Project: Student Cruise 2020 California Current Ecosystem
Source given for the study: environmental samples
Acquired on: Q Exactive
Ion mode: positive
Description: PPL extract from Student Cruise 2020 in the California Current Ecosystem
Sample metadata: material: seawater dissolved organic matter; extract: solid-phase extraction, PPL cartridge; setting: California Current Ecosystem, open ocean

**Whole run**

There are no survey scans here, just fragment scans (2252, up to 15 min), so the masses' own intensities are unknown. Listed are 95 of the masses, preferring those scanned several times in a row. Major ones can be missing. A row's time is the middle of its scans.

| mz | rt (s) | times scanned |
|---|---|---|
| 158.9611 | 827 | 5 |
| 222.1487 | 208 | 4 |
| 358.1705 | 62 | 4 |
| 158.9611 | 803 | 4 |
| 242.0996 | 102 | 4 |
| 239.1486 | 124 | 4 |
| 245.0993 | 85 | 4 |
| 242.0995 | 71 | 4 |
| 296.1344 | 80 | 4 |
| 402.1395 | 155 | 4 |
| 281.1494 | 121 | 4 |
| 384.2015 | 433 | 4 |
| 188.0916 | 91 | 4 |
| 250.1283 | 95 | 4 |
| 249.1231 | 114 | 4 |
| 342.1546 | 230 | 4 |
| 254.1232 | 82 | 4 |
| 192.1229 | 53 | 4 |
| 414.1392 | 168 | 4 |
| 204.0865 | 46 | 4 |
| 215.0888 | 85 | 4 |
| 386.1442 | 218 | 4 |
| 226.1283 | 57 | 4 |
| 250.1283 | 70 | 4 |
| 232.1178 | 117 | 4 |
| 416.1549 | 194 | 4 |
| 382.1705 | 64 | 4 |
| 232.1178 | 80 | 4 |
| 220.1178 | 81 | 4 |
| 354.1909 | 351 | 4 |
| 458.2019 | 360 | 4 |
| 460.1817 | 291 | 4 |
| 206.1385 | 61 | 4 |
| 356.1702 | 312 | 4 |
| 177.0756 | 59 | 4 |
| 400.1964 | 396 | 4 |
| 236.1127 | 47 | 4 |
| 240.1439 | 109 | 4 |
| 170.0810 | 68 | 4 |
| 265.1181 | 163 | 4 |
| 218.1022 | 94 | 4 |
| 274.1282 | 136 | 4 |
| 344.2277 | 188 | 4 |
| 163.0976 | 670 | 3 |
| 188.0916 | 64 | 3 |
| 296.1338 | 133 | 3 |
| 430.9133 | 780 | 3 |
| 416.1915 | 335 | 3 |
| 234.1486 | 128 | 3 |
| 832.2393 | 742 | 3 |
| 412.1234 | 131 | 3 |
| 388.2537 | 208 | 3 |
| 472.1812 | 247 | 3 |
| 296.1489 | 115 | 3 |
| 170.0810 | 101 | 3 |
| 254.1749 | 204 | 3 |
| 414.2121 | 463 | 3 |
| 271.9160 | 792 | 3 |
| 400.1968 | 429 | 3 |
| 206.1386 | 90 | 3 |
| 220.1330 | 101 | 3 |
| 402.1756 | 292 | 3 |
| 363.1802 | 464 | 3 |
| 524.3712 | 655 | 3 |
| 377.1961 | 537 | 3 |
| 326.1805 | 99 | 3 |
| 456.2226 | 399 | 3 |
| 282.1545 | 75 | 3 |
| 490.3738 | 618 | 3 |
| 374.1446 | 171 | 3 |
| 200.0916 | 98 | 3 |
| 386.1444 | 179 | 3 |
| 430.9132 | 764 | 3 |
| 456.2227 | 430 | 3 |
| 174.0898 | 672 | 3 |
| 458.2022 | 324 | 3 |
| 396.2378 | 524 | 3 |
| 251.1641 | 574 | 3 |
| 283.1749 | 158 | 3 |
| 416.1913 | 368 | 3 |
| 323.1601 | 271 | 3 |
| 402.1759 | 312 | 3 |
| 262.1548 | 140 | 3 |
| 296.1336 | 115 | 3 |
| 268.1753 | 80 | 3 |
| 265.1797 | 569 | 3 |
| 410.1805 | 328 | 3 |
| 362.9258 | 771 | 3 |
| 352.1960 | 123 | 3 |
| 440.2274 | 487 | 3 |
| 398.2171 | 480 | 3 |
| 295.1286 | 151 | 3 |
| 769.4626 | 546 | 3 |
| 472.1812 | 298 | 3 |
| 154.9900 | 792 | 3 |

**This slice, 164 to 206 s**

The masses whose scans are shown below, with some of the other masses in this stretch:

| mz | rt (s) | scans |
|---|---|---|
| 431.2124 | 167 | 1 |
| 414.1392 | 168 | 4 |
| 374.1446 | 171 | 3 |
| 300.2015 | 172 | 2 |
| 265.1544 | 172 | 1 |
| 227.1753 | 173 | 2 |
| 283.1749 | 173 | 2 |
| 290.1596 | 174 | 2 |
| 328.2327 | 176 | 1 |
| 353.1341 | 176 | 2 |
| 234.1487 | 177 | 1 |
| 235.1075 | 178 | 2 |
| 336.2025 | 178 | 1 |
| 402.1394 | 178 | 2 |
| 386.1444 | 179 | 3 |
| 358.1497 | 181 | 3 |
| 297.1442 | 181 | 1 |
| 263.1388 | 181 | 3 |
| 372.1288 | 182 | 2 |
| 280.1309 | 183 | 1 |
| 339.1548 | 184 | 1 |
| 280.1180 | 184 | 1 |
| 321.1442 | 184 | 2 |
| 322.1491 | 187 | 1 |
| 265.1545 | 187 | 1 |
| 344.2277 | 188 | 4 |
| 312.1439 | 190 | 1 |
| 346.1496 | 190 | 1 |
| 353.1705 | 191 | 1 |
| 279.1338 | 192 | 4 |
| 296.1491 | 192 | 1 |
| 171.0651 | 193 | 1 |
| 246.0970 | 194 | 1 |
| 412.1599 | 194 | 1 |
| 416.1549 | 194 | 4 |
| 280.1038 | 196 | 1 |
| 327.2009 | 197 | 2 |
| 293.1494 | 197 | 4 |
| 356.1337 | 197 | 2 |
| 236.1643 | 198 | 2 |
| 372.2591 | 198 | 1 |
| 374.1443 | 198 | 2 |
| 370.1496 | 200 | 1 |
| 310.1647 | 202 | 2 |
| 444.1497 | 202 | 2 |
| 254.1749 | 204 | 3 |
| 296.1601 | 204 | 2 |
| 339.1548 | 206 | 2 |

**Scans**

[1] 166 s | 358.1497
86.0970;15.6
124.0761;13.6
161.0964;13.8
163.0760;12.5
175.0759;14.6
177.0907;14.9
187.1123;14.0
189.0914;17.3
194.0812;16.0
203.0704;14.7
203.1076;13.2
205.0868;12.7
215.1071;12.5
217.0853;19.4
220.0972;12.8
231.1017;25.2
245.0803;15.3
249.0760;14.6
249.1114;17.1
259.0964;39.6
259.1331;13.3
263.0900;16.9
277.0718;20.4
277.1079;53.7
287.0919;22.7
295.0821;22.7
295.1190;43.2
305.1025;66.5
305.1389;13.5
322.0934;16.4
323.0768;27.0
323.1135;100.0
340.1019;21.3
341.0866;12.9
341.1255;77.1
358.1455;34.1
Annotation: C16H24NO8+; most likely C16H20O8 as [M+NH4]+. No structure assigned. Estimated probability 0.96.
Peak assignments: 161.0964 = C11H13O+; 163.0760 = C10H11O2+; 175.0759 = C11H11O2+; 177.0907 = C11H13O2+; 187.1123 = C13H15O+; 189.0914 = C12H13O2+; 194.0812 = C10H12NO3+; 203.1076 = C13H15O2+; 205.0868 = C12H13O3+; 215.1071 = C14H15O2+; 220.0972 = C12H14NO3+; 231.1017 = C14H15O3+; 249.0760 = C13H13O5+; 259.0964 = C15H15O4+; 277.0718 = C14H13O6+; 277.1079 = C15H17O5+; 287.0919 = C16H15O5+; 295.0821 = C14H15O7+; 295.1190 = C15H19O6+ (loss of CH5NO2); 305.1025 = C16H17O6+ (loss of 2 H2O + NH3); 323.1135 = C16H19O7+ (loss of H2O + NH3)

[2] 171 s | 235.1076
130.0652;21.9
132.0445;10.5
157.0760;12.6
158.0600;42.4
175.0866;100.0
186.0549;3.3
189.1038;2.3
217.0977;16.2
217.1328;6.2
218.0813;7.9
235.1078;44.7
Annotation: C12H15N2O3+; most likely C12H14N2O3 as [M+H]+. No structure assigned. Estimated probability 0.93.
Peak assignments: 130.0652 = C9H8N+; 132.0445 = C8H6NO+; 157.0760 = C10H9N2+ (loss of C2H6O3); 158.0600 = C10H8NO+ (loss of C2H7NO2); 175.0866 = C10H11N2O+ (loss of C2H4O2); 217.0977 = C12H13N2O2+ (loss of H2O); 218.0813 = C12H12NO3+ (loss of NH3); 235.1078 = C12H15N2O3+ (precursor)
Candidates for C12H14N2O3 [M+H]+, with the chance of each: 15% COC(=O)C(N)CC1C(=O)Nc2ccccc21 (in silico); 5% COC(=O)CC1c2ccccc2NC(=O)C1N; 5% COC(=O)C1CC2c3ccccc3NOC2N1; 5% COC(=O)C1CC2(O)c3ccccc3NC2N1; 70% other

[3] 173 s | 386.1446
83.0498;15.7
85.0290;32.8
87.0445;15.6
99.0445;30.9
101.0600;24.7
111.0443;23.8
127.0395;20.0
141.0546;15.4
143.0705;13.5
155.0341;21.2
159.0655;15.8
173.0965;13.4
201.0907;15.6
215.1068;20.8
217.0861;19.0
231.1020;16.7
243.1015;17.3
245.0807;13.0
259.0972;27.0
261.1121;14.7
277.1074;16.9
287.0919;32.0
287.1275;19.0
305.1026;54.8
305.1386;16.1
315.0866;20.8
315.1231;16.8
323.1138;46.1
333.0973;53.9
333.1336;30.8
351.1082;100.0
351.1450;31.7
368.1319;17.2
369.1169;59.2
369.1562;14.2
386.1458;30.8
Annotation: C17H24NO9+; most likely C17H20O9 as [M+NH4]+. No structure assigned. Estimated probability 0.91.
Peak assignments: 83.0498 = C5H7O+; 85.0290 = C4H5O2+; 87.0445 = C4H7O2+; 99.0445 = C5H7O2+; 101.0600 = C5H9O2+; 111.0443 = C6H7O2+; 127.0395 = C6H7O3+; 141.0546 = C7H9O3+; 143.0705 = C7H11O3+; 155.0341 = C7H7O4+; 159.0655 = C7H11O4+; 173.0965 = C12H13O+; 201.0907 = C13H13O2+; 215.1068 = C14H15O2+; 217.0861 = C13H13O3+; 231.1020 = C14H15O3+; 243.1015 = C15H15O3+; 245.0807 = C14H13O4+; 259.0972 = C15H15O4+; 261.1121 = C15H17O4+; 277.1074 = C15H17O5+; 287.0919 = C16H15O5+; 305.1026 = C16H17O6+; 315.0866 = C17H15O6+; 323.1138 = C16H19O7+ (loss of CH5NO2); 333.0973 = C17H17O7+ (loss of 2 H2O + NH3); 351.1082 = C17H19O8+ (loss of H2O + NH3); 386.1458 = C17H24NO9+ (precursor)

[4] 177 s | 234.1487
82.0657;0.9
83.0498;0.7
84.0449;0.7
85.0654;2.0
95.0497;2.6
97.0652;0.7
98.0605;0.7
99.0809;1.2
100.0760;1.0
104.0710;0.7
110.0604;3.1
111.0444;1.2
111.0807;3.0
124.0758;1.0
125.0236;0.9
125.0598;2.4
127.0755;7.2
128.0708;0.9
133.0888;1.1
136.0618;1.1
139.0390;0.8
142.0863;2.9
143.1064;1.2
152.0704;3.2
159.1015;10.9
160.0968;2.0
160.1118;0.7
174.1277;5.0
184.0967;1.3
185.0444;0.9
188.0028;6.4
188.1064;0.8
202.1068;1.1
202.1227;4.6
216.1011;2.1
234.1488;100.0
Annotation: The ion is C14H20NO2+. Estimated probability 0.97.
Peak assignments: 82.0657 = C5H8N+; 83.0498 = C5H7O+; 84.0449 = C4H6NO+; 85.0654 = C5H9O+; 95.0497 = C6H7O+; 97.0652 = C6H9O+; 98.0605 = C5H8NO+; 99.0809 = C6H11O+; 100.0760 = C5H10NO+; 104.0710 = C4H10NO2+; 110.0604 = C6H8NO+; 111.0444 = C6H7O2+; 111.0807 = C7H11O+; 124.0758 = C7H10NO+; 125.0598 = C7H9O2+; 127.0755 = C7H11O2+; 128.0708 = C6H10NO2+; 142.0863 = C7H12NO2+ (loss of C7H8); 143.1064 = C8H15O2+ (loss of C6H5N); 152.0704 = C8H10NO2+ (loss of C6H10); 160.1118 = C11H14N+ (loss of C3H6O2); 174.1277 = C12H16N+ (loss of C2H4O2); 202.1227 = C13H16NO+ (loss of CH4O); 234.1488 = C14H20NO2+ (precursor)

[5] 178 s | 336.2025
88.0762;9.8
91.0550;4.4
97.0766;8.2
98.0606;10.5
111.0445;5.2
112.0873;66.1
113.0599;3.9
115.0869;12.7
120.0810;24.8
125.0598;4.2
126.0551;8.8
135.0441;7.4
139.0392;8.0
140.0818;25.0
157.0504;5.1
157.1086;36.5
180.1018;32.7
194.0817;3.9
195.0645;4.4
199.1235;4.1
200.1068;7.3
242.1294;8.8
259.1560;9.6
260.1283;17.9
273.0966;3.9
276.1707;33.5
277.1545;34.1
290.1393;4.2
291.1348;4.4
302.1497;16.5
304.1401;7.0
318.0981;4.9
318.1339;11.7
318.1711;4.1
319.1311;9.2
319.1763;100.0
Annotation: Neutral losses: NH3 to 319.1763. Small ions: 157.1086 C6H13N4O+, 140.0818 C6H10N3O+, 126.0551 C6H8NO2+, 120.0810 C8H10N+, 115.0869 C5H11N2O+, 112.0873 C5H10N3+, 111.0445 C6H7O2+, 98.0606 C5H8NO+, 97.0766 C5H9N2+, 88.0762 C4H10NO+. No confident formula. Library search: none.

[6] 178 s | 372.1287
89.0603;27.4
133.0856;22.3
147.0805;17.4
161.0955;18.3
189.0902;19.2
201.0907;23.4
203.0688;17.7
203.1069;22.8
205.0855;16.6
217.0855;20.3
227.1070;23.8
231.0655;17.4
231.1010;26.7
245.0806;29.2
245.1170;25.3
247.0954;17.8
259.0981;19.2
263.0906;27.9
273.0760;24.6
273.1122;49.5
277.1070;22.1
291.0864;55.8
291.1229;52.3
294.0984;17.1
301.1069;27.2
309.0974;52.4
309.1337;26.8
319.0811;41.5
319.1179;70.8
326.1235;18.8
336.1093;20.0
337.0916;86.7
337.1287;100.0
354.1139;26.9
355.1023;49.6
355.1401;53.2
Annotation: The ion is C16H22NO9+.

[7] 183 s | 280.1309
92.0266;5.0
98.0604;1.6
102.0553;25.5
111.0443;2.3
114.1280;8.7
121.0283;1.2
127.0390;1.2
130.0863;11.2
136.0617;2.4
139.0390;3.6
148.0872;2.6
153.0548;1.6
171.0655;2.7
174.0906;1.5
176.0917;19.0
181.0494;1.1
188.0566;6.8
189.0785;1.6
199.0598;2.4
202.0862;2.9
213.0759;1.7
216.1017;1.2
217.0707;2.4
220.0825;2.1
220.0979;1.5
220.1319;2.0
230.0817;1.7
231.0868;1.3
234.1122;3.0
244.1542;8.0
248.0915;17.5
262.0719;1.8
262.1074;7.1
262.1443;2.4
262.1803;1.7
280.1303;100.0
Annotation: Neutral losses: HCl to 244.1542. Small ions: 171.0655 C8H11O4+, 153.0548 C8H9O3+, 148.0872 C8H10N3+, 139.0390 C7H7O3+, 136.0617 C5H6N5+, 130.0863 C6H12NO2+, 114.1280 C7H16N+, 111.0443 C6H7O2+, 102.0553 C4H8NO2+, 98.0604 C5H8NO+. No confident formula. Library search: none.

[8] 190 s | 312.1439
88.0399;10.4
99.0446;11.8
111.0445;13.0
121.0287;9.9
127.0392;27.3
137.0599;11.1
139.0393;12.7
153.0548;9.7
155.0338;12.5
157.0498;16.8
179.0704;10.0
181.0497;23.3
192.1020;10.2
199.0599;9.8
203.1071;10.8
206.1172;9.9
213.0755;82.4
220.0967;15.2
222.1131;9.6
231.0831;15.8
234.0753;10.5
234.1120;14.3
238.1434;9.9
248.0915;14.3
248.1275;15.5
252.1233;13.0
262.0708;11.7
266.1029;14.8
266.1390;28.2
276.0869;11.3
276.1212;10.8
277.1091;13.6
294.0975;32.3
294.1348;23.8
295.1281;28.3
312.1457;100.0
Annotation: The ion is C15H22NO6+. Estimated probability 1.00.
Peak assignments: 88.0399 = C3H6NO2+; 99.0446 = C5H7O2+; 111.0445 = C6H7O2+; 121.0287 = C7H5O2+; 127.0392 = C6H7O3+; 137.0599 = C8H9O2+; 139.0393 = C7H7O3+; 153.0548 = C8H9O3+; 155.0338 = C7H7O4+; 157.0498 = C7H9O4+; 179.0704 = C10H11O3+; 181.0497 = C9H9O4+; 192.1020 = C11H14NO2+; 199.0599 = C9H11O5+; 203.1071 = C13H15O2+; 206.1172 = C12H16NO2+; 213.0755 = C10H13O5+ (loss of C5H9NO); 220.0967 = C12H14NO3+ (loss of C3H8O3); 222.1131 = C12H16NO3+ (loss of C3H6O3); 238.1434 = C13H20NO3+ (loss of C2H2O3); 248.0915 = C13H14NO4+; 252.1233 = C13H18NO4+ (loss of C2H4O2); 266.1029 = C13H16NO5+ (loss of C2H6O); 266.1390 = C14H20NO4+ (loss of CH2O2); 294.1348 = C15H20NO5+ (loss of H2O); 312.1457 = C15H22NO6+ (precursor)

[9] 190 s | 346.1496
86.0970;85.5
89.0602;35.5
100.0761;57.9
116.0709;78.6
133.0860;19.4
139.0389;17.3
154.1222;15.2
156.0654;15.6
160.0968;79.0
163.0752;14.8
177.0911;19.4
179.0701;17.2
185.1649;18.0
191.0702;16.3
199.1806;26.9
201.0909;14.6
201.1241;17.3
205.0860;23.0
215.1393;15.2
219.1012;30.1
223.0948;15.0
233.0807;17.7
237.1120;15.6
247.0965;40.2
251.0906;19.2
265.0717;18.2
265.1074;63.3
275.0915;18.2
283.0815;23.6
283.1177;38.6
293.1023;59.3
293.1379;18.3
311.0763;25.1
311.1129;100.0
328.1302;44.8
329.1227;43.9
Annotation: The ion is C15H24NO8+. Estimated probability 0.99.
Peak assignments: 89.0602 = C4H9O2+; 133.0860 = C6H13O3+; 139.0389 = C7H7O3+; 154.1222 = C9H16NO+; 156.0654 = C7H10NO3+; 160.0968 = C7H14NO3+; 163.0752 = C10H11O2+; 177.0911 = C11H13O2+; 179.0701 = C10H11O3+; 201.0909 = C13H13O2+; 205.0860 = C12H13O3+; 219.1012 = C13H15O3+; 233.0807 = C13H13O4+; 237.1120 = C13H17O4+; 247.0965 = C14H15O4+; 265.0717 = C13H13O6+; 265.1074 = C14H17O5+; 275.0915 = C15H15O5+; 283.0815 = C13H15O7+; 283.1177 = C14H19O6+ (loss of CH5NO2); 293.1023 = C15H17O6+ (loss of 2 H2O + NH3); 311.1129 = C15H19O7+ (loss of H2O + NH3)

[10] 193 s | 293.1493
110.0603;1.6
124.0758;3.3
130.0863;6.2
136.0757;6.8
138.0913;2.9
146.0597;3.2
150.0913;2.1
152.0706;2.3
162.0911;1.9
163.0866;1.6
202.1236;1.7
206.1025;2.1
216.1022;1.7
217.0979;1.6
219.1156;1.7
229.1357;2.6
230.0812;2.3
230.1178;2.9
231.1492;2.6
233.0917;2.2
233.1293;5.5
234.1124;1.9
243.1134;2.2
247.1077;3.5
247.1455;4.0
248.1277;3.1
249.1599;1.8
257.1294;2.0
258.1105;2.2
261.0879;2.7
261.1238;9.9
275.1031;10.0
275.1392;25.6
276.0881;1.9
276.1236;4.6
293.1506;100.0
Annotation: The ion is C15H21N2O4+. Estimated probability 1.00.
Peak assignments: 110.0603 = C6H8NO+; 124.0758 = C7H10NO+; 130.0863 = C6H12NO2+; 136.0757 = C8H10NO+; 138.0913 = C8H12NO+; 146.0597 = C9H8NO+; 150.0913 = C9H12NO+; 152.0706 = C8H10NO2+; 162.0911 = C10H12NO+; 163.0866 = C9H11N2O+; 202.1236 = C13H16NO+ (loss of C2H5NO3); 216.1022 = C13H14NO2+ (loss of C2H7NO2); 217.0979 = C12H13N2O2+ (loss of C3H8O2); 230.0812 = C13H12NO3+; 230.1178 = C14H16NO2+ (loss of CH5NO2); 231.1492 = C14H19N2O+ (loss of CH2O3); 233.0917 = C12H13N2O3+ (loss of C3H8O); 233.1293 = C13H17N2O2+ (loss of C2H4O2); 234.1124 = C13H16NO3+ (loss of C2H5NO); 243.1134 = C14H15N2O2+; 247.1077 = C13H15N2O3+ (loss of C2H6O); 247.1455 = C14H19N2O2+ (loss of CH2O2); 249.1599 = C14H21N2O2+ (loss of CO2); 257.1294 = C15H17N2O2+ (loss of 2 H2O); 261.1238 = C14H17N2O3+ (loss of CH4O); 275.1392 = C15H19N2O3+ (loss of H2O); 276.1236 = C15H18NO4+ (loss of NH3); 293.1506 = C15H21N2O4+ (precursor)

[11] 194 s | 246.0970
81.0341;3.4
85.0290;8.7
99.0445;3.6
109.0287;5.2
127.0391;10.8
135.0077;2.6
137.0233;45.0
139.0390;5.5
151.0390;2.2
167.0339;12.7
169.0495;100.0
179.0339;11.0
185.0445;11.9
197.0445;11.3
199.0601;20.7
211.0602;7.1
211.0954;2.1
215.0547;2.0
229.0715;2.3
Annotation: C10H16NO6+; most likely C10H12O6 as [M+NH4]+. No structure assigned. Estimated probability 0.94.
Peak assignments: 85.0290 = C4H5O2+; 109.0287 = C6H5O2+; 127.0391 = C6H7O3+; 137.0233 = C7H5O3+; 139.0390 = C7H7O3+; 167.0339 = C8H7O4+; 169.0495 = C8H9O4+ (loss of C2H7NO2); 179.0339 = C9H7O4+; 185.0445 = C8H9O5+ (loss of C2H7NO); 197.0445 = C9H9O5+; 199.0601 = C9H11O5+ (loss of CH5NO); 211.0602 = C10H11O5+ (loss of H2O + NH3)

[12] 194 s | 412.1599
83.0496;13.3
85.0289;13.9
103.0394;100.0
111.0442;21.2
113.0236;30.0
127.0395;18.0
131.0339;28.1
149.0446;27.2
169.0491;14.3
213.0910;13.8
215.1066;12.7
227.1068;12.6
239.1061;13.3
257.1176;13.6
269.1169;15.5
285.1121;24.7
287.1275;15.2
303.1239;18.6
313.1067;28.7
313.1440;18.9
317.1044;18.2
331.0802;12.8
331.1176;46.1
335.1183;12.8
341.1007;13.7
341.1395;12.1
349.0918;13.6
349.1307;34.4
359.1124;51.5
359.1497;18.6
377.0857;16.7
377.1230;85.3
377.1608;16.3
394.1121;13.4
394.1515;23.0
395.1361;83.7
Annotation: The ion is C19H26NO9+. Estimated probability 1.00.
Peak assignments: 83.0496 = C5H7O+; 85.0289 = C4H5O2+; 103.0394 = C4H7O3+; 111.0442 = C6H7O2+; 113.0236 = C5H5O3+; 127.0395 = C6H7O3+; 131.0339 = C5H7O4+; 149.0446 = C5H9O5+; 169.0491 = C8H9O4+; 213.0910 = C14H13O2+; 215.1066 = C14H15O2+; 227.1068 = C15H15O2+; 257.1176 = C16H17O3+; 285.1121 = C17H17O4+; 303.1239 = C17H19O5+; 331.1176 = C18H19O6+; 349.0918 = C17H17O8+; 359.1124 = C19H19O7+ (loss of 2 H2O + NH3); 377.1230 = C19H21O8+ (loss of H2O + NH3); 394.1515 = C19H24NO8+ (loss of H2O)

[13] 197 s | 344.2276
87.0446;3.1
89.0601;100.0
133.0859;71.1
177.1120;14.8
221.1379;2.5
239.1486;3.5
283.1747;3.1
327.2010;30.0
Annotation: Best structure, with high confidence: heptaethylene glycol, OCCOCCOCCOCCOCCOCCOCCO (C14H30O8, [M+NH4]+). Estimated probability 0.96. Class: Organooxygen compounds.
Peak assignments: 89.0601 = C4H9O2+ from *CCOCCO; 133.0859 = C6H13O3+ from *CCOCCOCCO; 177.1120 = C8H17O4+ from *CCOCCOCCOCCO
Candidates for C14H30O8 [M+NH4]+, with the chance of each: 96% heptaethylene glycol, OCCOCCOCCOCCOCCOCCOCCO; 4% other

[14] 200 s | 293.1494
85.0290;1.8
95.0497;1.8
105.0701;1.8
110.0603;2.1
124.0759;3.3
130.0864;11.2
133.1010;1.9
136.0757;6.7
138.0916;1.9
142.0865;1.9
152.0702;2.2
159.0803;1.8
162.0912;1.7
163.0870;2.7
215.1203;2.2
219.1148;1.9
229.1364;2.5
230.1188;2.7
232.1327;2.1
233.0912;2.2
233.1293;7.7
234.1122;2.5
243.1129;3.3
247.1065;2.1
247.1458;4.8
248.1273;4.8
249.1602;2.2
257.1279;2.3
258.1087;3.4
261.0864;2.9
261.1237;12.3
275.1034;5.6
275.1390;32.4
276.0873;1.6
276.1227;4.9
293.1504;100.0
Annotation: The ion is C15H21N2O4+. Estimated probability 1.00.
Peak assignments: 85.0290 = C4H5O2+; 95.0497 = C6H7O+; 105.0701 = C8H9+; 110.0603 = C6H8NO+; 124.0759 = C7H10NO+; 130.0864 = C6H12NO2+; 133.1010 = C10H13+; 136.0757 = C8H10NO+; 138.0916 = C8H12NO+; 142.0865 = C7H12NO2+; 152.0702 = C8H10NO2+; 159.0803 = C11H11O+; 162.0912 = C10H12NO+; 163.0870 = C9H11N2O+; 230.1188 = C14H16NO2+ (loss of CH5NO2); 233.1293 = C13H17N2O2+ (loss of C2H4O2); 234.1122 = C13H16NO3+ (loss of C2H5NO); 243.1129 = C14H15N2O2+; 249.1602 = C14H21N2O2+ (loss of CO2); 261.1237 = C14H17N2O3+ (loss of CH4O); 275.1390 = C15H19N2O3+ (loss of H2O); 293.1504 = C15H21N2O4+ (precursor)

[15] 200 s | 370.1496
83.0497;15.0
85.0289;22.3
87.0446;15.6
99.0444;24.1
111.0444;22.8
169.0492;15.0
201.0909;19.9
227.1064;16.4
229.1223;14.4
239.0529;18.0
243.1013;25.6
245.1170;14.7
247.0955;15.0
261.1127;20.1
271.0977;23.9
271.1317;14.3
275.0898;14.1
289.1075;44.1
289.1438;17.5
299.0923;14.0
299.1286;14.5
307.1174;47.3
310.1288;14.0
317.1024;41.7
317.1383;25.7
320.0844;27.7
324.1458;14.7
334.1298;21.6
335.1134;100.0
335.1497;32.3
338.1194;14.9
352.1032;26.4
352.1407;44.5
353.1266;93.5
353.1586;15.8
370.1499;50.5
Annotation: The ion is C17H24NO8+. Estimated probability 1.00.
Peak assignments: 83.0497 = C5H7O+; 85.0289 = C4H5O2+; 87.0446 = C4H7O2+; 99.0444 = C5H7O2+; 111.0444 = C6H7O2+; 169.0492 = C8H9O4+; 201.0909 = C13H13O2+; 227.1064 = C15H15O2+; 229.1223 = C15H17O2+; 243.1013 = C15H15O3+; 245.1170 = C15H17O3+; 261.1127 = C15H17O4+; 271.0977 = C16H15O4+; 289.1075 = C16H17O5+; 299.0923 = C17H15O5+; 310.1288 = C15H20NO6+ (loss of C2H4O2); 317.1024 = C17H17O6+ (loss of 2 H2O + NH3); 324.1458 = C16H22NO6+ (loss of CH2O2); 334.1298 = C17H20NO6+ (loss of 2 H2O); 335.1134 = C17H19O7+ (loss of H2O + NH3); 352.1407 = C17H22NO7+ (loss of H2O); 370.1499 = C17H24NO8+ (precursor)

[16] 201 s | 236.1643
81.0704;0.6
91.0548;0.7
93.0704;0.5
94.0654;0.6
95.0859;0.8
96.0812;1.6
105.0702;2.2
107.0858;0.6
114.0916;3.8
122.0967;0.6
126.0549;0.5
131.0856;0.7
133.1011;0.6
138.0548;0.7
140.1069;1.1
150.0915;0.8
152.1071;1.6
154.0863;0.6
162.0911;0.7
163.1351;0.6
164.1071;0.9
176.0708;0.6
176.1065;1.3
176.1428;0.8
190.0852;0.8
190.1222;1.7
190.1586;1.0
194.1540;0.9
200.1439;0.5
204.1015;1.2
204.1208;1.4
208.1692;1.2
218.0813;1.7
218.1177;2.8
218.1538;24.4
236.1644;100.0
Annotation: The ion is C14H22NO2+. Estimated probability 1.00.
Peak assignments: 96.0812 = C6H10N+; 105.0702 = C8H9+; 114.0916 = C6H12NO+; 140.1069 = C8H14NO+ (loss of C6H8O); 152.1071 = C9H14NO+ (loss of C5H8O); 176.1065 = C11H14NO+ (loss of C3H8O); 190.1222 = C12H16NO+ (loss of C2H6O); 190.1586 = C13H20N+ (loss of CH2O2); 218.1538 = C14H20NO+ (loss of H2O); 236.1644 = C14H22NO2+ (precursor)

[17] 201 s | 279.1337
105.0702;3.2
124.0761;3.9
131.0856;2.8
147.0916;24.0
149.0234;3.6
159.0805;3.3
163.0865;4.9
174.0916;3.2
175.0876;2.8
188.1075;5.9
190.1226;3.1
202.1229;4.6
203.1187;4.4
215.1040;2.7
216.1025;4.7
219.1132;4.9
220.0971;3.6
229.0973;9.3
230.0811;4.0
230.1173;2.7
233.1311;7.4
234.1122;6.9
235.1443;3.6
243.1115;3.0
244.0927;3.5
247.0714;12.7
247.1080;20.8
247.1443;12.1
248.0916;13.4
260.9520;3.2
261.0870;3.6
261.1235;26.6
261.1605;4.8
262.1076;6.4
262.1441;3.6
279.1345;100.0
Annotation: The ion is C14H19N2O4+. Estimated probability 0.95.
Peak assignments: 105.0702 = C8H9+; 124.0761 = C7H10NO+; 131.0856 = C10H11+; 147.0916 = C9H11N2+; 149.0234 = C8H5O3+; 159.0805 = C11H11O+; 163.0865 = C9H11N2O+; 174.0916 = C11H12NO+; 175.0876 = C10H11N2O+; 188.1075 = C12H14NO+ (loss of C2H5NO3); 190.1226 = C12H16NO+ (loss of C2H3NO3); 202.1229 = C13H16NO+ (loss of CH3NO3); 203.1187 = C12H15N2O+ (loss of C2H4O3); 215.1040 = C9H15N2O4+ (loss of C5H4); 216.1025 = C13H14NO2+ (loss of CH5NO2); 219.1132 = C12H15N2O2+ (loss of C2H4O2); 220.0971 = C12H14NO3+ (loss of C2H5NO); 229.0973 = C13H13N2O2+; 230.0811 = C13H12NO3+; 234.1122 = C13H16NO3+ (loss of CH3NO); 235.1443 = C13H19N2O2+ (loss of CO2); 247.1080 = C13H15N2O3+ (loss of CH4O); 248.0916 = C13H14NO4+ (loss of CH5N); 261.1235 = C14H17N2O3+ (loss of H2O); 262.1076 = C14H16NO4+ (loss of NH3); 279.1345 = C14H19N2O4+ (precursor)

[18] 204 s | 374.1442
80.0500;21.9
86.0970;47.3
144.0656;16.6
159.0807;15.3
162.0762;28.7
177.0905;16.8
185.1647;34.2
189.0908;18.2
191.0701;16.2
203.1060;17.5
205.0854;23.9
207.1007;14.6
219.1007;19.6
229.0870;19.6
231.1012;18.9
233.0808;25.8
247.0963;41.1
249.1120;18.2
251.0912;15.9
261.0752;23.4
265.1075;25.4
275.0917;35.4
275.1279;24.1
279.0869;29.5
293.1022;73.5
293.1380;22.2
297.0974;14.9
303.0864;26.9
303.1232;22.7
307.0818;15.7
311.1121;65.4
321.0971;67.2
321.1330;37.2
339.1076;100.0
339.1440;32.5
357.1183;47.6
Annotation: The ion is C16H24NO9+. Estimated probability 1.00.
Peak assignments: 159.0807 = C11H11O+; 162.0762 = C6H12NO4+; 177.0905 = C11H13O2+; 189.0908 = C12H13O2+; 191.0701 = C11H11O3+; 229.0870 = C14H13O3+; 231.1012 = C14H15O3+; 233.0808 = C13H13O4+; 247.0963 = C14H15O4+; 249.1120 = C14H17O4+; 251.0912 = C13H15O5+; 265.1075 = C14H17O5+; 275.0917 = C15H15O5+; 279.0869 = C14H15O6+; 293.1022 = C15H17O6+; 297.0974 = C14H17O7+ (loss of C2H7NO2); 303.0864 = C16H15O6+; 307.0818 = C15H15O7+; 321.0971 = C16H17O7+ (loss of 2 H2O + NH3); 339.1076 = C16H19O8+ (loss of H2O + NH3); 357.1183 = C16H21O9+ (loss of NH3)

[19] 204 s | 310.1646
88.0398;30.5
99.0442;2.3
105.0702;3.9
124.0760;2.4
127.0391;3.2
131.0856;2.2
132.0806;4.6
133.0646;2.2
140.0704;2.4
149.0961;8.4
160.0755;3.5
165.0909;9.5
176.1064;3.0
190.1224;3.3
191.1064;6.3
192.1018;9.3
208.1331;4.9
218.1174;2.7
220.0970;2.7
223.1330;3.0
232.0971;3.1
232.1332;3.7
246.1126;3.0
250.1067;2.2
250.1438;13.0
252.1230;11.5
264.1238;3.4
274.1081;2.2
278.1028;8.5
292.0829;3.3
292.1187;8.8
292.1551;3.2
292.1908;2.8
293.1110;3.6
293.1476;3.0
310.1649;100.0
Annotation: The ion is C16H24NO5+. Estimated probability 1.00.
Peak assignments: 88.0398 = C3H6NO2+; 99.0442 = C5H7O2+; 105.0702 = C8H9+; 124.0760 = C7H10NO+; 127.0391 = C6H7O3+; 131.0856 = C10H11+; 132.0806 = C9H10N+; 133.0646 = C9H9O+; 140.0704 = C7H10NO2+; 149.0961 = C10H13O+; 160.0755 = C10H10NO+; 165.0909 = C10H13O2+; 190.1224 = C12H16NO+; 191.1064 = C12H15O2+; 192.1018 = C11H14NO2+; 208.1331 = C12H18NO2+; 218.1174 = C13H16NO2+ (loss of C3H8O3); 220.0970 = C12H14NO3+ (loss of C4H10O2); 223.1330 = C13H19O3+ (loss of C3H5NO2); 232.0971 = C13H14NO3+; 232.1332 = C14H18NO2+ (loss of C2H6O3); 246.1126 = C14H16NO3+; 250.1438 = C14H20NO3+ (loss of C2H4O2); 252.1230 = C13H18NO4+ (loss of C3H6O); 264.1238 = C14H18NO4+ (loss of C2H6O); 292.1551 = C16H22NO4+ (loss of H2O); 310.1649 = C16H24NO5+ (precursor)

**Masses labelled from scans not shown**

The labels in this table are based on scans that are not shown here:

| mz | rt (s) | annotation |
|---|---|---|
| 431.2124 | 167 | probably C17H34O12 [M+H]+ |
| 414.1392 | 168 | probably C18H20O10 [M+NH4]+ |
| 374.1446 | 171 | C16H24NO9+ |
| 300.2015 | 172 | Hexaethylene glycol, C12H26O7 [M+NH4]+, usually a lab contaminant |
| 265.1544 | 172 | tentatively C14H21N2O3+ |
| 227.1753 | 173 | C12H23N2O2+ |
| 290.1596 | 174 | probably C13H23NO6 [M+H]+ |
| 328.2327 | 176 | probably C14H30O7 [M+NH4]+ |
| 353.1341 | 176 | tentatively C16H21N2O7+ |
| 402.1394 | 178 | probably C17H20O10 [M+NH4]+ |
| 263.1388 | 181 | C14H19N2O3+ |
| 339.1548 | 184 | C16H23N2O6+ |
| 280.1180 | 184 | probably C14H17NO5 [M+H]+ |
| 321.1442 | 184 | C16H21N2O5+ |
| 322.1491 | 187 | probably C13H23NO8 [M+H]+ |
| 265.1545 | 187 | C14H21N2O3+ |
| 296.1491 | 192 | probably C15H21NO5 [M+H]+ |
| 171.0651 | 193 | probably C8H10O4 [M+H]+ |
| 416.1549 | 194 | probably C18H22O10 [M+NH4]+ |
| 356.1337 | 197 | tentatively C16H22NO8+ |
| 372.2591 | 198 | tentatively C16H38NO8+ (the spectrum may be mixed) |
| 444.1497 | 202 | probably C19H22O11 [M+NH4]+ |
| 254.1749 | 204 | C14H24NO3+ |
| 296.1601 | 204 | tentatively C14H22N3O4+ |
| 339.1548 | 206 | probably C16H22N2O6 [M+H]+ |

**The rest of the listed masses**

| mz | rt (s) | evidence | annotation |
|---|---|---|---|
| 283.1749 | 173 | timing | probably [M+H]+ of the molecule that gives 300.2015 (Hexaethylene glycol), usually a lab contaminant |
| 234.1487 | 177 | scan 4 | C14H20NO2+ |
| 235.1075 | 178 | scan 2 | probably C12H14N2O3 [M+H]+ |
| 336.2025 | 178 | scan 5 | unlabelled |
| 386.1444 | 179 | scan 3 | probably C17H20O9 [M+NH4]+ |
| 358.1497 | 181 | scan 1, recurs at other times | probably C16H20O8 [M+NH4]+ (perhaps background, or a peak's tail) |
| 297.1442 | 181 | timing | probably [M+NH4]+ of the molecule that gives 280.1180 (C14H17NO5) |
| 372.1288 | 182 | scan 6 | probably C16H22NO9+ |
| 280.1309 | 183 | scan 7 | unlabelled |
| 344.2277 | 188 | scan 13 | heptaethylene glycol, C14H30O8 [M+NH4]+, usually a lab contaminant |
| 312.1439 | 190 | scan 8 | C15H22NO6+ |
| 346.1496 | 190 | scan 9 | C15H24NO8+ |
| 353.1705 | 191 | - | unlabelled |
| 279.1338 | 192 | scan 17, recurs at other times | C14H19N2O4+ (perhaps background, or a peak's tail) |
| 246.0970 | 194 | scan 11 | probably C10H12O6 [M+NH4]+ |
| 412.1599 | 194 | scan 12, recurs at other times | C19H26NO9+ (perhaps background, or a peak's tail) |
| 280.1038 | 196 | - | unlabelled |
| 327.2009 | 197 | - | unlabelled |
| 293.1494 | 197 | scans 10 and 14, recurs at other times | C15H21N2O4+ (perhaps background, or a peak's tail) |
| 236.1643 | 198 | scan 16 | C14H22NO2+ |
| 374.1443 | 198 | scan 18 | C16H24NO9+ |
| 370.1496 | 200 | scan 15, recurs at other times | C17H24NO8+ (perhaps background, or a peak's tail) |
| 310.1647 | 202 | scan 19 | C16H24NO5+ |

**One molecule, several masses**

- At 172 s, 2 masses probably come from one molecule, Hexaethylene glycol (C12H26O7), usually a lab contaminant: 300.2015 [M+NH4]+ and 283.1749 [M+H]+.
- At 184 s, 2 masses probably come from one molecule, C14H17NO5: 280.1180 [M+H]+ and 297.1442 [M+NH4]+.